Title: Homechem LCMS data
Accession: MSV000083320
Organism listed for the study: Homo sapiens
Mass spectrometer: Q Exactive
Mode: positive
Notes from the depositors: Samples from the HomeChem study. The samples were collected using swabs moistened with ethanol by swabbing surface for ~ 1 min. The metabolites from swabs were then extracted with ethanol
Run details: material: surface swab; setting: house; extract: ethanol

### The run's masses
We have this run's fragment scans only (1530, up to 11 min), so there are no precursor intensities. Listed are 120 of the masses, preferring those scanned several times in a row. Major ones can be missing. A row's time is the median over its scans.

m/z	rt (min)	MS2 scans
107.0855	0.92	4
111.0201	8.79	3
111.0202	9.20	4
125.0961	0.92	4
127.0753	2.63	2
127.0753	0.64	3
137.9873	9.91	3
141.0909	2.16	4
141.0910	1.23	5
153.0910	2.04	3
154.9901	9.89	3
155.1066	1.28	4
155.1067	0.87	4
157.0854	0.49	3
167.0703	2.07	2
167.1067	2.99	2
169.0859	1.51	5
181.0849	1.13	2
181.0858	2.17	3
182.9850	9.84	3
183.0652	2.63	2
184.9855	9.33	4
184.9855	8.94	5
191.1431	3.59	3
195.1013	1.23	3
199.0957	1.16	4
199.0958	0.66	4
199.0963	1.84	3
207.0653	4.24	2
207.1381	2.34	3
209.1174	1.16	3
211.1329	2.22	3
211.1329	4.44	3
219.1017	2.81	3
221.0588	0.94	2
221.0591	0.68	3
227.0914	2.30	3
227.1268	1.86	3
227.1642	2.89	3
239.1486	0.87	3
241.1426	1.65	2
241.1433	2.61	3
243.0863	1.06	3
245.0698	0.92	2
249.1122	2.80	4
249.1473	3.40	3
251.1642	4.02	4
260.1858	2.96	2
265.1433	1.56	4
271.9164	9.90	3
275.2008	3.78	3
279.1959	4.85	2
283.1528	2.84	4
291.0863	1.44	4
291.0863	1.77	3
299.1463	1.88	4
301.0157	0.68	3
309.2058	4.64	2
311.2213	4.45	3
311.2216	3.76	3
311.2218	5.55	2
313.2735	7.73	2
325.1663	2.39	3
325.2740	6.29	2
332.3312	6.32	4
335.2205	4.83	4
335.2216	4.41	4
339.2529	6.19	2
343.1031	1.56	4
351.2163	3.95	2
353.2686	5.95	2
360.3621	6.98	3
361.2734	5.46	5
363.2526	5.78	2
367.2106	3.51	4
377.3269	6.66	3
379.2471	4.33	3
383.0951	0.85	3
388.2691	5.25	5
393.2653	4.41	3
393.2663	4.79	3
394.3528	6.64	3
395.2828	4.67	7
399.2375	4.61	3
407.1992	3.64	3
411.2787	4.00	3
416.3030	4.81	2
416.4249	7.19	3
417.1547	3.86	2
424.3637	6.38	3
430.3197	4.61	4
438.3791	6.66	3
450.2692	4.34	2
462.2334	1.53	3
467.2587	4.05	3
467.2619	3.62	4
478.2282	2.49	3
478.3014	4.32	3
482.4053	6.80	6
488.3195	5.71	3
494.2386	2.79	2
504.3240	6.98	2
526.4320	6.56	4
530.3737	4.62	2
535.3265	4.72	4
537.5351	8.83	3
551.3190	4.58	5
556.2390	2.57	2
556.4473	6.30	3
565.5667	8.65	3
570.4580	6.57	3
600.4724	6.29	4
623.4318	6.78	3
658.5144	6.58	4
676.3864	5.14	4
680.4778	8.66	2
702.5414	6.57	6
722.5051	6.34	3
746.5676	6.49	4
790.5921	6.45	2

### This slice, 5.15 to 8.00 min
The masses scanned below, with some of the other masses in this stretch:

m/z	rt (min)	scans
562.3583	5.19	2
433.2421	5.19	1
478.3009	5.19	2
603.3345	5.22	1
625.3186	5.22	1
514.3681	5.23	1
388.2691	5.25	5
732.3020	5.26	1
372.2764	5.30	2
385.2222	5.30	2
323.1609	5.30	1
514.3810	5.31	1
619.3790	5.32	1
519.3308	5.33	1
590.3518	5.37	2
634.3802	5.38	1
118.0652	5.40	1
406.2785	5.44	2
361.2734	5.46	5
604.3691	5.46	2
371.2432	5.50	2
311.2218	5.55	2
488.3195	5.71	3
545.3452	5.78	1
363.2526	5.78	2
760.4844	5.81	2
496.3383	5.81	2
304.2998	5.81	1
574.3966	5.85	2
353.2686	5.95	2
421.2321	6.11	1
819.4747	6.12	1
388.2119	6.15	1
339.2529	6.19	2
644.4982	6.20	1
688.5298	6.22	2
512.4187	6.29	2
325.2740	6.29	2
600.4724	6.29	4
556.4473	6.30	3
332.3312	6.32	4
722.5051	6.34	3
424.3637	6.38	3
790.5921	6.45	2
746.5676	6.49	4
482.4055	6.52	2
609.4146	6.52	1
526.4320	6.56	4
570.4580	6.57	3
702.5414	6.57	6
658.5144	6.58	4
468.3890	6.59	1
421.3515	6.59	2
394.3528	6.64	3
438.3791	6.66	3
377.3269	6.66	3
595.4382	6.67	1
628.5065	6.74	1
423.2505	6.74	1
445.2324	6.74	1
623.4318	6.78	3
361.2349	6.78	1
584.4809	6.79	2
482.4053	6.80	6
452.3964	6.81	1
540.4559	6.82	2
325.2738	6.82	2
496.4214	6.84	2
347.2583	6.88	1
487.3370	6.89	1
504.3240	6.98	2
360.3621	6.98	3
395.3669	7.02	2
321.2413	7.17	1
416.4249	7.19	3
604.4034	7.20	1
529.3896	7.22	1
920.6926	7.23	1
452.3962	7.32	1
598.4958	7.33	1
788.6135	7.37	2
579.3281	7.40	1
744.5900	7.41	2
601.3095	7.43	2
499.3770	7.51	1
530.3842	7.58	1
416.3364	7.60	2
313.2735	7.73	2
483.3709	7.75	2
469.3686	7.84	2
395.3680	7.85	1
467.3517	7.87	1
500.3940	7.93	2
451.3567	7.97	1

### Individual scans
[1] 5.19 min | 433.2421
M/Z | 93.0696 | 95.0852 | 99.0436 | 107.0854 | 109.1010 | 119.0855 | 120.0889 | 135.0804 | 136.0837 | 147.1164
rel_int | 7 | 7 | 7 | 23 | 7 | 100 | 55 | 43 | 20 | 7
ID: Tentative composition C19H38NaO9+. This ion alone may not settle the call.
Peaks: m/z 93.0696 C7H9+ | m/z 95.0852 C7H11+ | m/z 99.0436 C5H7O2+ | m/z 107.0854 C8H11+ | m/z 109.1010 C8H13+ | m/z 119.0855 C9H11+ | m/z 147.1164 C11H15+

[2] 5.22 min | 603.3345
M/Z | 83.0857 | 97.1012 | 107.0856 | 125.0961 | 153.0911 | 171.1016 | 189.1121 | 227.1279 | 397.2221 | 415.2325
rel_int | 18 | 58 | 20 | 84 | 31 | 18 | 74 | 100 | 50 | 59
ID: Tentative composition C30H51O12+.
Peaks: m/z 83.0857 C6H11+ | m/z 97.1012 C7H13+ | m/z 107.0856 C8H11+ | m/z 153.0911 C9H13O2+ | m/z 171.1016 C9H15O3+ | m/z 189.1121 C9H17O4+ | m/z 227.1279 C12H19O4+ | m/z 397.2221 C21H33O7+ | m/z 415.2325 C21H35O8+ (C9H16O4 lost)

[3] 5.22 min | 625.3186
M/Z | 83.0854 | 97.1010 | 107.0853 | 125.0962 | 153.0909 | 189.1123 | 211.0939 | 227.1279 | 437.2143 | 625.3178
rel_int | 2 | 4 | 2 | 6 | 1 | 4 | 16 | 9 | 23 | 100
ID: Tentative composition C30H50NaO12+.
Peaks: m/z 83.0854 C6H11+ | m/z 97.1010 C7H13+ | m/z 107.0853 C8H11+ | m/z 153.0909 C9H13O2+ | m/z 189.1123 C9H17O4+ | m/z 211.0939 C9H16NaO4+ | m/z 227.1279 C12H19O4+ | m/z 437.2143 C21H34NaO8+ (C9H16O4 lost) | m/z 625.3178 C30H50NaO12+ (precursor)

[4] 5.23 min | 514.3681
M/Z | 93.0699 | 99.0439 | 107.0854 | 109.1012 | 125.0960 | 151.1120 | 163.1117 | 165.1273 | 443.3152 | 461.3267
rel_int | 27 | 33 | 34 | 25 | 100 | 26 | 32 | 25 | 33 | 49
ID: Low-mass fragments fit 165.1273 C11H17O+, 163.1117 C11H15O+, 151.1120 C10H15O+, 109.1012 C8H13+, 107.0854 C8H11+, 99.0439 C5H7O2+, 93.0699 C7H9+. No formula scored well. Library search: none.

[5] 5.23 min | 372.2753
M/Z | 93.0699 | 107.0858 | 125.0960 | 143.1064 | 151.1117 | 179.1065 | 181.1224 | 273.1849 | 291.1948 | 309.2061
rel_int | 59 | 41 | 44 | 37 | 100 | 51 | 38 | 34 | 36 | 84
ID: Ranked ion formulas (unconfirmed): C20H38NO5+, score 0.57. Assuming C20H38NO5+: peaks explained: 309.2061 C18H29O4+, 291.1948 C18H27O3+, 273.1849 C18H25O2+, 181.1224 C11H17O2+, 179.1065 C11H15O2+, 151.1117 C10H15O+, 143.1064 C8H15O2+, 107.0858 C8H11+, 93.0699 C7H9+. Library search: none.

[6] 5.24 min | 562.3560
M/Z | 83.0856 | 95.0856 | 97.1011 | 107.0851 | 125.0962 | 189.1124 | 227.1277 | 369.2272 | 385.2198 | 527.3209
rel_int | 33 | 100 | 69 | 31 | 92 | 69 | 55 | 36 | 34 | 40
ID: Tentative composition C28H52NO10+.
Peaks: m/z 83.0856 C6H11+ | m/z 95.0856 C7H11+ | m/z 97.1011 C7H13+ | m/z 107.0851 C8H11+ | m/z 189.1124 C9H17O4+ | m/z 227.1277 C12H19O4+ | m/z 369.2272 C20H33O6+ (C8H19NO4 lost) | m/z 527.3209 C28H47O9+ (H2O + NH3 lost)

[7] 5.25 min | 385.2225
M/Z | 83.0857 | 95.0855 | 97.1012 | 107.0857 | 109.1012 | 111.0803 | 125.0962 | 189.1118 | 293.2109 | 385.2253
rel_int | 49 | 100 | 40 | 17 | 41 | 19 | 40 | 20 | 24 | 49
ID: Ranked ion formulas (unconfirmed): C20H33O7+, score 0.88. Assuming C20H33O7+: assigned ions: 293.2109 C18H29O3+, 189.1118 C9H17O4+, 111.0803 C7H11O+, 109.1012 C8H13+, 107.0857 C8H11+, 97.1012 C7H13+, 95.0855 C7H11+, 83.0857 C6H11+. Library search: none.

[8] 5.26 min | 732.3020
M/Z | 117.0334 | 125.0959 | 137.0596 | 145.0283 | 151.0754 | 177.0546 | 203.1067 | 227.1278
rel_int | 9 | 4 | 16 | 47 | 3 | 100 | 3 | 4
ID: Tentatively COc1cc(C=CC(=O)OCC(Cc2ccc(O)c(OC)c2)C(COC(=O)C=Cc2ccc(O)c(OC)c2)Cc2ccc(O)c(OC)c2)ccc1O (C40H42O12, [M+NH4]+).
Structure candidates for C40H42O12 [M+NH4]+, most likely first: COc1cc(C=CC(=O)OCC(Cc2ccc(O)c(OC)c2)C(COC(=O)C=Cc2ccc(O)c(OC)c2)Cc2ccc(O)c(OC)c2)ccc1O: 0.63 | COc1ccc(C=CC(=O)OCC(Cc2ccc(O)c(OC)c2)C(COC(=O)C=Cc2ccc(O)c(OC)c2)Cc2ccc(O)c(OC)c2)cc1O: 0.07 | not listed: 0.30
Peaks: m/z 117.0334 C8H5O+ | m/z 137.0596 C8H9O2+ | m/z 145.0283 C9H5O2+ | m/z 177.0546 C10H9O3+

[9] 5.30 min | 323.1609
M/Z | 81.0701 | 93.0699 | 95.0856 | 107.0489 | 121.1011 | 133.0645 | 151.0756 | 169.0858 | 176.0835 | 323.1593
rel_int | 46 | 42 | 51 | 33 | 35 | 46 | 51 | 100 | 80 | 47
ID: Tentative composition C16H23N2O5+. The call may need more than this one scan.
Peaks: m/z 81.0701 C6H9+ | m/z 93.0699 C7H9+ | m/z 95.0856 C7H11+ | m/z 107.0489 C7H7O+ | m/z 133.0645 C9H9O+ (C7H14N2O4 lost) | m/z 151.0756 C9H11O2+ (C7H12N2O3 lost) | m/z 169.0858 C9H13O3+ (C7H10N2O2 lost) | m/z 176.0835 C11H12O2+• | m/z 323.1593 C16H23N2O5+ (precursor)

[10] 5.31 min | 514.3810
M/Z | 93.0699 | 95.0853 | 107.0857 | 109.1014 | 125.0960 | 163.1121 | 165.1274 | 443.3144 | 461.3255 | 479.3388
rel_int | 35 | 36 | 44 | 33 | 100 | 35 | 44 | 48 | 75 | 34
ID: Low-mass fragments fit 165.1274 C11H17O+, 163.1121 C11H15O+, 109.1014 C8H13+, 107.0857 C8H11+, 95.0853 C7H11+, 93.0699 C7H9+. No formula scored well. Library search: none.

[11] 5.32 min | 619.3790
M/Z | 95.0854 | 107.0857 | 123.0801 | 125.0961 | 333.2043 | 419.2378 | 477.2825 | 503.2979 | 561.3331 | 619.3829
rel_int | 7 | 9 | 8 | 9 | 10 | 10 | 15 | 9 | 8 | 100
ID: Tentative composition C33H56NaO9+. This scan alone may not settle the call.
Peaks: m/z 95.0854 C7H11+ | m/z 107.0857 C8H11+ | m/z 333.2043 C18H30NaO4+ | m/z 477.2825 C25H42NaO7+ (C8H14O2 lost) | m/z 503.2979 C27H44NaO7+ (C6H12O2 lost) | m/z 619.3829 C33H56NaO9+ (precursor)

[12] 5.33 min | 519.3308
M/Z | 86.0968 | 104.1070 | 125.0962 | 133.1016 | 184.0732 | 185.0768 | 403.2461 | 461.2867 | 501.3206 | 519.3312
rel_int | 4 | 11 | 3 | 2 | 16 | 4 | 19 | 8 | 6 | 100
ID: Neutral losses: H2O to 501.3206. Low-mass fragments fit 104.1070 C5H14NO+, 86.0968 C5H12N+. Ranked ion formulas (unconfirmed): C29H44N4NaO3+, score 0.10. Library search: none.

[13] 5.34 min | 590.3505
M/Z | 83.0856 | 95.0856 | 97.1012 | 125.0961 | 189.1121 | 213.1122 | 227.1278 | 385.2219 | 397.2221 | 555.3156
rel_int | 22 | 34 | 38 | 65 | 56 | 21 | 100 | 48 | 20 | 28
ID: Low-mass fragments fit 97.1012 C7H13+, 95.0856 C7H11+, 83.0856 C6H11+. No formula scored well. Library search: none.

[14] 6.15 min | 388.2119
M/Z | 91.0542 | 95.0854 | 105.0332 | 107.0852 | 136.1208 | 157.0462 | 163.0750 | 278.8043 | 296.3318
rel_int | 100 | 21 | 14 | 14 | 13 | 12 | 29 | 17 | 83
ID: Low-mass fragments fit 107.0852 C8H11+, 95.0854 C7H11+, 91.0542 C7H7+. No formula scored well. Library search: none.

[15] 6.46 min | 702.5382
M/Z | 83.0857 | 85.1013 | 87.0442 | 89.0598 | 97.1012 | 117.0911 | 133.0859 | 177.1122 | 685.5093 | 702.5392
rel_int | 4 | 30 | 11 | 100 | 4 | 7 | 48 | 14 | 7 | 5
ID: C35H76NO12+; most likely C35H72O12 as [M+NH4]+. No structure assigned. Likely class: Organooxygen compounds.
Structure candidates for C35H72O12 [M+NH4]+, most likely first: CCCCCCCCCCCCCOCCOCCOCCOCCOCCOCCOCCOCCOCCOCCOCCO: 0.47 | CC(C)CCCCCCCCCCOCCOCCOCCOCCOCCOCCOCCOCCOCCOCCOCCO: 0.04 | not listed: 0.49
Peaks: m/z 85.1013 C6H13+ | m/z 87.0442 C4H7O2+ | m/z 89.0598 C4H9O2+ | m/z 117.0911 C6H13O2+ | m/z 177.1122 C8H17O4+ | m/z 685.5093 C35H73O12+ (NH3 lost) | m/z 702.5392 C35H76NO12+ (precursor)

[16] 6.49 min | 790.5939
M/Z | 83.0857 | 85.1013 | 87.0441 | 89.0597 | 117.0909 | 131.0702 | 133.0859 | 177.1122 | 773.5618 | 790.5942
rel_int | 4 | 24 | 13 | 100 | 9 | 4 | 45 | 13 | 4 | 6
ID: Low-mass fragments fit 117.0909 C6H13O2+, 89.0597 C4H9O2+, 87.0441 C4H7O2+, 85.1013 C6H13+. No formula scored well. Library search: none.

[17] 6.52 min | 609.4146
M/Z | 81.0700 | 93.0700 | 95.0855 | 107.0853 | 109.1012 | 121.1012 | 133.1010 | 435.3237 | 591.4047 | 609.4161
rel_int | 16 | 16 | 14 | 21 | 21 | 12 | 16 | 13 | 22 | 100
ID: Tentative composition C38H57O6+.
Peaks: m/z 81.0700 C6H9+ | m/z 93.0700 C7H9+ | m/z 95.0855 C7H11+ | m/z 107.0853 C8H11+ | m/z 109.1012 C8H13+ | m/z 591.4047 C38H55O5+ (H2O lost) | m/z 609.4161 C38H57O6+ (precursor)

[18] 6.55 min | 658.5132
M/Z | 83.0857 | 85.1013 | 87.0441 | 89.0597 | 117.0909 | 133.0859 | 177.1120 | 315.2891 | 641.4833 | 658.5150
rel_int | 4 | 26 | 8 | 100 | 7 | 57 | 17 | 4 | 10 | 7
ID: Tentatively C13-Alcohol-10-ethoxylate, CCCCCCCCCCCCCOCCOCCOCCOCCOCCOCCOCCOCCOCCOCCO or a related isomer (C33H68O11, [M+NH4]+). Likely class: Organooxygen compounds.
Structure candidates for C33H68O11 [M+NH4]+, most likely first: C13-Alcohol-10-ethoxylate, CCCCCCCCCCCCCOCCOCCOCCOCCOCCOCCOCCOCCOCCOCCO: 0.41 | CC(C)CCCCCCCCCCOCCOCCOCCOCCOCCOCCOCCOCCOCCOCCO: 0.05 | not listed: 0.54
Peaks: m/z 83.0857 C6H11+ | m/z 85.1013 C6H13+ | m/z 87.0441 C4H7O2+ | m/z 89.0597 C4H9O2+ | m/z 117.0909 C6H13O2+ | m/z 177.1120 C8H17O4+ | m/z 641.4833 C33H69O11+ (NH3 lost) | m/z 658.5150 C33H72NO11+ (precursor)

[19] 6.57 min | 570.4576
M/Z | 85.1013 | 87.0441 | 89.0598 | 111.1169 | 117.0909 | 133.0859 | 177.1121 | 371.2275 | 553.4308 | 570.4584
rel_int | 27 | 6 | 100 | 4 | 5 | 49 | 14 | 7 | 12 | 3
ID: C29H64NO9+; most likely C29H60O9 as [M+NH4]+. No structure assigned.
Structure candidates for C29H60O9 [M+NH4]+, most likely first: CCCCCCCCCCCCCOCCOCCOCCOCCOCCOCCOCCOCCO: 0.24 | CCCCCCCCCCCCOCCOCCOCCOCCOCCOCCOCCOCCOC: 0.04 | CC(C)CCCCCCCCCCOCCOCCOCCOCCOCCOCCOCCOCCO: 0.03 | not listed: 0.69
Peaks: m/z 85.1013 C6H13+ | m/z 87.0441 C4H7O2+ | m/z 89.0598 C4H9O2+ | m/z 117.0909 C6H13O2+ | m/z 177.1121 C8H17O4+ | m/z 371.2275 C16H35O9+ (C13H29N lost) | m/z 553.4308 C29H61O9+ (NH3 lost) | m/z 570.4584 C29H64NO9+ (precursor)

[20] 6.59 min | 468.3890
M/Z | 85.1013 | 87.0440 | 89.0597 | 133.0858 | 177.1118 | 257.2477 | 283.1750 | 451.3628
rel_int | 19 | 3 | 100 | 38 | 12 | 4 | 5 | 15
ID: C24H54NO7+; most likely C24H50O7 as [M+NH4]+. No structure assigned. Likely class: Organooxygen compounds.
Structure candidates for C24H50O7 [M+NH4]+, most likely first: Hexaethylene glycol monododecyl ether, CCCCCCCCCCCCOCCOCCOCCOCCOCCOCCO: 0.38 | CCCCCCCCCCC(C)OCCOCCOCCOCCOCCOCCO (in silico): 0.05 | not listed: 0.57
Peaks: m/z 85.1013 C6H13+ | m/z 283.1750 C12H27O7+ (C12H27N lost) | m/z 451.3628 C24H51O7+ (NH3 lost)

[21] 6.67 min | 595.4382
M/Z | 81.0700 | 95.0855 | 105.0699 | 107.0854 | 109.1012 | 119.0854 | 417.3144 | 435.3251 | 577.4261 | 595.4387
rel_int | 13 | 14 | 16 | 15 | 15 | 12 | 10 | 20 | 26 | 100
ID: Tentative composition C38H59O5+. This scan alone may not settle the call.
Peaks: m/z 81.0700 C6H9+ | m/z 95.0855 C7H11+ | m/z 105.0699 C8H9+ | m/z 107.0854 C8H11+ | m/z 109.1012 C8H13+ | m/z 119.0854 C9H11+ | m/z 417.3144 C30H41O+ (C8H18O4 lost) | m/z 435.3251 C30H43O2+ (C8H16O3 lost) | m/z 577.4261 C38H57O4+ (H2O lost) | m/z 595.4387 C38H59O5+ (precursor)

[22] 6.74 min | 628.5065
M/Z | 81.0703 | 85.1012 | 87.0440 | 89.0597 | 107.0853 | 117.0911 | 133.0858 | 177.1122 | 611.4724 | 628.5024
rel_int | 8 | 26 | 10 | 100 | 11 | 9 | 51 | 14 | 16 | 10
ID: Low-mass fragments fit 117.0911 C6H13O2+, 107.0853 C8H11+, 89.0597 C4H9O2+, 87.0440 C4H7O2+, 85.1012 C6H13+, 81.0703 C6H9+. No formula scored well. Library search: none.

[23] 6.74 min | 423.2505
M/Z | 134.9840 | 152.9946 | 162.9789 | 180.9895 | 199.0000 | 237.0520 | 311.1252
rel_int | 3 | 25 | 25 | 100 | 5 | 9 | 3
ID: Tentatively dibutyl 2-dibutoxyphosphorylbutanedioate, CCCCOC(=O)CC(C(=O)OCCCC)P(=O)(OCCCC)OCCCC (C20H39O7P, [M+H]+). Likely class: Organic phosphonic acids and derivatives.
Structure candidates for C20H39O7P [M+H]+, most likely first: dibutyl 2-dibutoxyphosphorylbutanedioate, CCCCOC(=O)CC(C(=O)OCCCC)P(=O)(OCCCC)OCCCC: 0.63 | not listed: 0.37
Peaks: m/z 152.9946 C3H6O5P+ | m/z 162.9789 C4H4O5P+ | m/z 180.9895 C4H6O6P+ | m/z 199.0000 C4H8O7P+ | m/z 237.0520 C8H14O6P+ (C12H26O lost)

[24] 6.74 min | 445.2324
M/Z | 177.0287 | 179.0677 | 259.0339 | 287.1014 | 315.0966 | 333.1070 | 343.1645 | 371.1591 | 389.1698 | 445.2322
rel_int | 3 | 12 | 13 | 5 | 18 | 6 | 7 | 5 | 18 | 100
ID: Comes out with scan 23, and the two masses fit one molecule, C20H39O7P, as [M+H]+ there and [M+Na]+ here. Tentatively dibutyl 2-dibutoxyphosphorylbutanedioate, CCCCOC(=O)CC(C(=O)OCCCC)P(=O)(OCCCC)OCCCC (C20H39O7P, [M+Na]+). Likely class: Organic phosphonic acids and derivatives.
Structure candidates for C20H39O7P [M+Na]+, most likely first: dibutyl 2-dibutoxyphosphorylbutanedioate, CCCCOC(=O)CC(C(=O)OCCCC)P(=O)(OCCCC)OCCCC: 0.54 | CC(C)COC(=O)CC(C(=O)OCC(C)C)P(=O)(OCC(C)C)OCC(C)C (in silico): 0.06 | not listed: 0.40
Peaks: m/z 177.0287 C4H11NaO4P+ | m/z 179.0677 C8H12NaO3+ | m/z 259.0339 C8H13NaO6P+ (C12H26O lost) | m/z 287.1014 C11H21NaO5P+ (C9H18O2 lost) | m/z 315.0966 C12H21NaO6P+ (C8H18O lost) | m/z 333.1070 C12H23NaO7P+ (C8H16 lost) | m/z 343.1645 C15H29NaO5P+ (C5H10O2 lost) | m/z 371.1591 C16H29NaO6P+ (C4H10O lost) | m/z 389.1698 C16H31NaO7P+ (C4H8 lost) | m/z 445.2322 C20H39NaO7P+ (precursor)

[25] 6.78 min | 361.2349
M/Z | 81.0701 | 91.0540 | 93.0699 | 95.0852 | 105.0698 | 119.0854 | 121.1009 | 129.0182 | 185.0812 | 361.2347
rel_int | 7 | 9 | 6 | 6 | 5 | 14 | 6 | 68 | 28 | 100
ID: Tentative composition C20H34NaO4+. This scan alone may not settle the call.
Peaks: m/z 81.0701 C6H9+ | m/z 91.0540 C7H7+ | m/z 93.0699 C7H9+ | m/z 95.0852 C7H11+ | m/z 105.0698 C8H9+ | m/z 119.0854 C9H11+ | m/z 129.0182 C5H5O4+ | m/z 185.0812 C9H13O4+ (C11H21Na lost) | m/z 361.2347 C20H34NaO4+ (precursor)

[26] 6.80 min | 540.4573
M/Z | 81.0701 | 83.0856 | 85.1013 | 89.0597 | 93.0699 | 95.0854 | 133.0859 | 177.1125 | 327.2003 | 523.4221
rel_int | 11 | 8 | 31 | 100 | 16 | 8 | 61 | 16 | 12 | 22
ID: Low-mass fragments fit 95.0854 C7H11+, 93.0699 C7H9+, 89.0597 C4H9O2+, 85.1013 C6H13+, 83.0856 C6H11+, 81.0701 C6H9+. No formula scored well. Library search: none.

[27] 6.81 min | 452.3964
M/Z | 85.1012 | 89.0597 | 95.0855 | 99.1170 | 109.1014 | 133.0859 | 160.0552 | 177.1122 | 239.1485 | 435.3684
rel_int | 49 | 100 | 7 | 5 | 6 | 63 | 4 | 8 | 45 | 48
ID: Tentatively CCCCCCCCCCCCCCOCCOCCOCCOCCOCCO or a related isomer (C24H50O6, [M+NH4]+). Likely class: Organooxygen compounds.
Peaks: m/z 85.1012 C6H13+ | m/z 95.0855 C7H11+ | m/z 99.1170 C7H15+ | m/z 109.1014 C8H13+ | m/z 239.1485 C10H23O6+ | m/z 435.3684 C24H51O6+ (NH3 lost)

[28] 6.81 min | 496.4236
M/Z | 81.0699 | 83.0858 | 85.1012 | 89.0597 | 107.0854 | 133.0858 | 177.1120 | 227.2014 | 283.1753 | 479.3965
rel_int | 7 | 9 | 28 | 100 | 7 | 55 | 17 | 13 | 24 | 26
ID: Neutral losses: NH3 to 479.3965. Low-mass fragments fit 107.0854 C8H11+, 89.0597 C4H9O2+, 85.1012 C6H13+, 83.0858 C6H11+, 81.0699 C6H9+. No formula scored well. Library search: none.

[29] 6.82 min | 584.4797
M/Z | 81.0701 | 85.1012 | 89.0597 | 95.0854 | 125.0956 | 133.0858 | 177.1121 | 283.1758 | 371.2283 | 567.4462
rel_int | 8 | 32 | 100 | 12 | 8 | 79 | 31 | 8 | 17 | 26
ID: Low-mass fragments fit 95.0854 C7H11+, 89.0597 C4H9O2+, 85.1012 C6H13+, 81.0701 C6H9+. No formula scored well. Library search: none.

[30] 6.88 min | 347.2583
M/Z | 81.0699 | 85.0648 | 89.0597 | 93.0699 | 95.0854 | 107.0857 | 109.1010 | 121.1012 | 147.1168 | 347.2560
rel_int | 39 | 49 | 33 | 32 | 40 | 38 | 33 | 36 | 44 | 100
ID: The ion is C22H35O3+.
Peaks: m/z 81.0699 C6H9+ | m/z 85.0648 C5H9O+ | m/z 93.0699 C7H9+ | m/z 95.0854 C7H11+ | m/z 107.0857 C8H11+ | m/z 109.1010 C8H13+ | m/z 147.1168 C11H15+ | m/z 347.2560 C22H35O3+ (precursor)

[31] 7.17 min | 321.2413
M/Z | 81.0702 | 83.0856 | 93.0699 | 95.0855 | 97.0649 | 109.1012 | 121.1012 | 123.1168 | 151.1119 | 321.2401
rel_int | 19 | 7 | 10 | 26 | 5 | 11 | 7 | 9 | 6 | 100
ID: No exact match. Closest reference: FA 20:3 ([M+H]+ 307.2632), shifted by +13.9793 (+O -H2). That gives C20H32O3 ([M+H]+). The scaffold is a hypothesis.
Peaks: m/z 81.0702 C6H9+ | m/z 83.0856 C6H11+ | m/z 93.0699 C7H9+ | m/z 95.0855 C7H11+ | m/z 97.0649 C6H9O+ | m/z 109.1012 C8H13+ | m/z 123.1168 C9H15+ (C11H18O3 lost) | m/z 151.1119 C10H15O+ (C10H18O2 lost) | m/z 321.2401 C20H33O3+ (precursor)

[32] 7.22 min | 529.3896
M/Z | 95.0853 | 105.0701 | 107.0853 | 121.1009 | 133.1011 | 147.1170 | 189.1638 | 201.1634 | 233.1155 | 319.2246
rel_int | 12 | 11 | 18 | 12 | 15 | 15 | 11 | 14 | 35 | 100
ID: C33H53O5+; most likely C33H52O5 as [M+H]+. No structure assigned.

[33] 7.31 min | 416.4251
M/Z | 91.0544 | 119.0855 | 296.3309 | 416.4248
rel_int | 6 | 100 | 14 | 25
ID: The ion is C29H54N+. Likely class: Benzene and substituted derivatives.
Peaks: m/z 91.0544 C7H7+ | m/z 119.0855 C9H11+ | m/z 296.3309 C20H42N+ (C9H12 lost) | m/z 416.4248 C29H54N+ (precursor)

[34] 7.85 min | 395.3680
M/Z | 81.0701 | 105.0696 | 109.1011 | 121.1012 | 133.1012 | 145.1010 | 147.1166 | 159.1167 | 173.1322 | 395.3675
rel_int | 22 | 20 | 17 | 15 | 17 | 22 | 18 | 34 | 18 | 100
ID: Tentative composition C29H47+.
Peaks: m/z 81.0701 C6H9+ | m/z 105.0696 C8H9+ | m/z 109.1011 C8H13+ | m/z 145.1010 C11H13+ | m/z 147.1166 C11H15+ | m/z 159.1167 C12H15+ | m/z 173.1322 C13H17+ | m/z 395.3675 C29H47+ (precursor)

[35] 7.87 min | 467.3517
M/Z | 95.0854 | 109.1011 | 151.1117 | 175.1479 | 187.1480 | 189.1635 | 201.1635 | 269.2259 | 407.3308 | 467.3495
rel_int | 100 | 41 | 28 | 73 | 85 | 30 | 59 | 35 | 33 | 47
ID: The ion is C31H47O3+. Likely class: Prenol lipids.
Peaks: m/z 95.0854 C7H11+ | m/z 109.1011 C8H13+ | m/z 151.1117 C10H15O+ | m/z 175.1479 C13H19+ | m/z 187.1480 C14H19+ | m/z 189.1635 C14H21+ | m/z 201.1635 C15H21+ | m/z 269.2259 C20H29+ (C11H18O3 lost) | m/z 407.3308 C29H43O+ (C2H4O2 lost) | m/z 467.3495 C31H47O3+ (precursor)

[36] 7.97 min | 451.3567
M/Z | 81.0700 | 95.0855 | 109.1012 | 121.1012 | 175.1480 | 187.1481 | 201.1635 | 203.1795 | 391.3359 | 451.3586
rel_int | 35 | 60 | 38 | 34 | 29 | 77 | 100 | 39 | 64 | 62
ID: The ion is C31H47O2+. Likely class: Prenol lipids.
Peaks: m/z 81.0700 C6H9+ | m/z 95.0855 C7H11+ | m/z 109.1012 C8H13+ | m/z 175.1480 C13H19+ | m/z 187.1481 C14H19+ | m/z 201.1635 C15H21+ | m/z 203.1795 C15H23+ | m/z 391.3359 C29H43+ (C2H4O2 lost) | m/z 451.3586 C31H47O2+ (precursor)

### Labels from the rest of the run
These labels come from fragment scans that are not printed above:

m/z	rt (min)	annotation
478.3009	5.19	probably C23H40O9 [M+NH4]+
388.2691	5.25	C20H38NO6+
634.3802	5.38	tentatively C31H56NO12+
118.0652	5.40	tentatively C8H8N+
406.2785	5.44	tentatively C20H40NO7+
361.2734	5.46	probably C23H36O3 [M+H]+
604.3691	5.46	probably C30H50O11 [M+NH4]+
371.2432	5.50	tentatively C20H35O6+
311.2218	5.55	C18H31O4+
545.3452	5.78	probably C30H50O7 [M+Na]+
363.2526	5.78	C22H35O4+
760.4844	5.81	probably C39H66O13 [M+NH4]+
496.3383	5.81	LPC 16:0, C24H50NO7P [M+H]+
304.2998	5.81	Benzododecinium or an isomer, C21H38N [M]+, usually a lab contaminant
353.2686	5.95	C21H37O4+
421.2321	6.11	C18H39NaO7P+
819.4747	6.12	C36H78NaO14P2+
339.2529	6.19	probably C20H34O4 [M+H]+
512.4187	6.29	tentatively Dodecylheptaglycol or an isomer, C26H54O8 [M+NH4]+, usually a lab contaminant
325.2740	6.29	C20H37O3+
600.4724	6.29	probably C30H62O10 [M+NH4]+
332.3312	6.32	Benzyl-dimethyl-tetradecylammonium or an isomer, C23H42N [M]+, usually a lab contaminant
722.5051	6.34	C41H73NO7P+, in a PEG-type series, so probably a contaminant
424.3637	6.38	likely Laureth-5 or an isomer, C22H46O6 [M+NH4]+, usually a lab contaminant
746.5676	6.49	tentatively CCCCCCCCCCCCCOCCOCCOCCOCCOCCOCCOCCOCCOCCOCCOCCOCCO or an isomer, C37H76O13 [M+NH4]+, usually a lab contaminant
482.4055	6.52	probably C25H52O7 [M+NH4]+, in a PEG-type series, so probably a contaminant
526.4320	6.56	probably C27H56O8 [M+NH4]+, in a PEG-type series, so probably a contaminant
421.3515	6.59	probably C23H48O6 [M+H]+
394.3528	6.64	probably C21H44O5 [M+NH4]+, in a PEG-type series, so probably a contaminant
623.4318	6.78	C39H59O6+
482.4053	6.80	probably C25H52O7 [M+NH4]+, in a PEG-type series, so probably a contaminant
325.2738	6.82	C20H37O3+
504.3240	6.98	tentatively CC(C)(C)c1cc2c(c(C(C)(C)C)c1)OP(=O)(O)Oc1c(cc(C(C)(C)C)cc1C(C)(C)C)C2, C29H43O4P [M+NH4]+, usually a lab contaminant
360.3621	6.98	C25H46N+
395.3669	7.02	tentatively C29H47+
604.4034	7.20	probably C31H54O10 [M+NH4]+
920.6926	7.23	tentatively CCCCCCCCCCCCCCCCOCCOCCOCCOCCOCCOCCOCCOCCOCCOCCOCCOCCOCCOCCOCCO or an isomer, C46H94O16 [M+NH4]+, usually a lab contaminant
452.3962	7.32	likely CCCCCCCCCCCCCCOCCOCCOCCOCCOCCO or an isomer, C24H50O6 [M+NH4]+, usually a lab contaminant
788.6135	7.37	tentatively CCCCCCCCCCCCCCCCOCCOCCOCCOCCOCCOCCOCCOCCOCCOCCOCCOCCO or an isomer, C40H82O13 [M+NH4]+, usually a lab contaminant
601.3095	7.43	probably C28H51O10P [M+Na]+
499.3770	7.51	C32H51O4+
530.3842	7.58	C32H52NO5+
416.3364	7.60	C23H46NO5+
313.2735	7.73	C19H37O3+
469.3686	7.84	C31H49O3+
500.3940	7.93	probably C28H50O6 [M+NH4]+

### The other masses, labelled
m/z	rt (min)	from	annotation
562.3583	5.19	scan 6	tentatively C28H52NO10+
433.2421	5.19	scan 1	tentatively C19H38NaO9+
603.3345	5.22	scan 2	tentatively C30H51O12+
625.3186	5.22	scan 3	tentatively C30H50NaO12+
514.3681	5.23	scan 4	unlabelled
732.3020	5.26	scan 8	tentatively COc1cc(C=CC(=O)OCC(Cc2ccc(O)c(OC)c2)C(COC(=O)C=Cc2ccc(O)c(OC)c2)Cc2ccc(O)c(OC)c2)ccc1O, C40H42O12 [M+NH4]+
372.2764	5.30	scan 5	unlabelled
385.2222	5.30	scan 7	unlabelled
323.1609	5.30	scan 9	tentatively C16H23N2O5+
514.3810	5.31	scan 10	unlabelled
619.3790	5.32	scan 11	tentatively C33H56NaO9+
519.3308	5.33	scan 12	unlabelled
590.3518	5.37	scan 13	unlabelled
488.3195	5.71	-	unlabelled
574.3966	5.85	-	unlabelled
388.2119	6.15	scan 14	unlabelled
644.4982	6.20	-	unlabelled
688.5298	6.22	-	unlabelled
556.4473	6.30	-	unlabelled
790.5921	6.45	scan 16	unlabelled
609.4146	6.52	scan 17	tentatively C38H57O6+
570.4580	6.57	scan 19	probably C29H60O9 [M+NH4]+, in a PEG-type series, so probably a contaminant
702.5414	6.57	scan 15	probably C35H72O12 [M+NH4]+
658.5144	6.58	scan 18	tentatively C13-Alcohol-10-ethoxylate or an isomer, C33H68O11 [M+NH4]+, usually a lab contaminant
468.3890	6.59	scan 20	probably C24H50O7 [M+NH4]+
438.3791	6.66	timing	probably [M+NH4]+ of the molecule that gives 421.3515 (C23H48O6)
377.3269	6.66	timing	probably [M+H]+ of the molecule that gives 394.3528 (C21H44O5), in a PEG-type series, so probably a contaminant
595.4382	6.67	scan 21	tentatively C38H59O5+
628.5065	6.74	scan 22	unlabelled
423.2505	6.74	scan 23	tentatively dibutyl 2-dibutoxyphosphorylbutanedioate, C20H39O7P [M+H]+, usually a lab contaminant
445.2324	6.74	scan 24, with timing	probably [M+Na]+ of the molecule that gives 423.2505 (tentatively dibutyl 2-dibutoxyphosphorylbutanedioate), usually a lab contaminant
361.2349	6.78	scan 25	tentatively C20H34NaO4+
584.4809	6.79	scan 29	unlabelled
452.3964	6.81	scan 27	tentatively CCCCCCCCCCCCCCOCCOCCOCCOCCOCCO or an isomer, C24H50O6 [M+NH4]+, usually a lab contaminant
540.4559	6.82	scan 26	unlabelled
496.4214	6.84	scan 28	unlabelled
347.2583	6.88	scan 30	C22H35O3+
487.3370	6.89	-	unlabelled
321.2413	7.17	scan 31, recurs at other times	probably C20H32O3 [M+H]+ (perhaps background, or a peak's tail)
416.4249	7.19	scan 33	C29H54N+
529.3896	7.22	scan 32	probably C33H52O5 [M+H]+
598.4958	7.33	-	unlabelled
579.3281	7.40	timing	probably [M+H]+ of the molecule that gives 601.3095 (C28H51O10P)
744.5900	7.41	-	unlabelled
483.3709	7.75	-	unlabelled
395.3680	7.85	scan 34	tentatively C29H47+
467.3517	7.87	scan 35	C31H47O3+
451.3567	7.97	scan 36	C31H47O2+

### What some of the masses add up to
- At 6.59 min, 2 masses probably come from one molecule, C23H48O6: 421.3515 [M+H]+ and 438.3791 [M+NH4]+.
- At 6.64 min, 2 masses probably come from one molecule, C21H44O5, in a PEG-type series, so probably a contaminant: 394.3528 [M+NH4]+ and 377.3269 [M+H]+.
- At 6.74 min, 2 masses probably come from one molecule, tentatively dibutyl 2-dibutoxyphosphorylbutanedioate (C20H39O7P), usually a lab contaminant: 423.2505 [M+H]+ and 445.2324 [M+Na]+.
- At 7.43 min, 2 masses probably come from one molecule, C28H51O10P: 601.3095 [M+Na]+ and 579.3281 [M+H]+.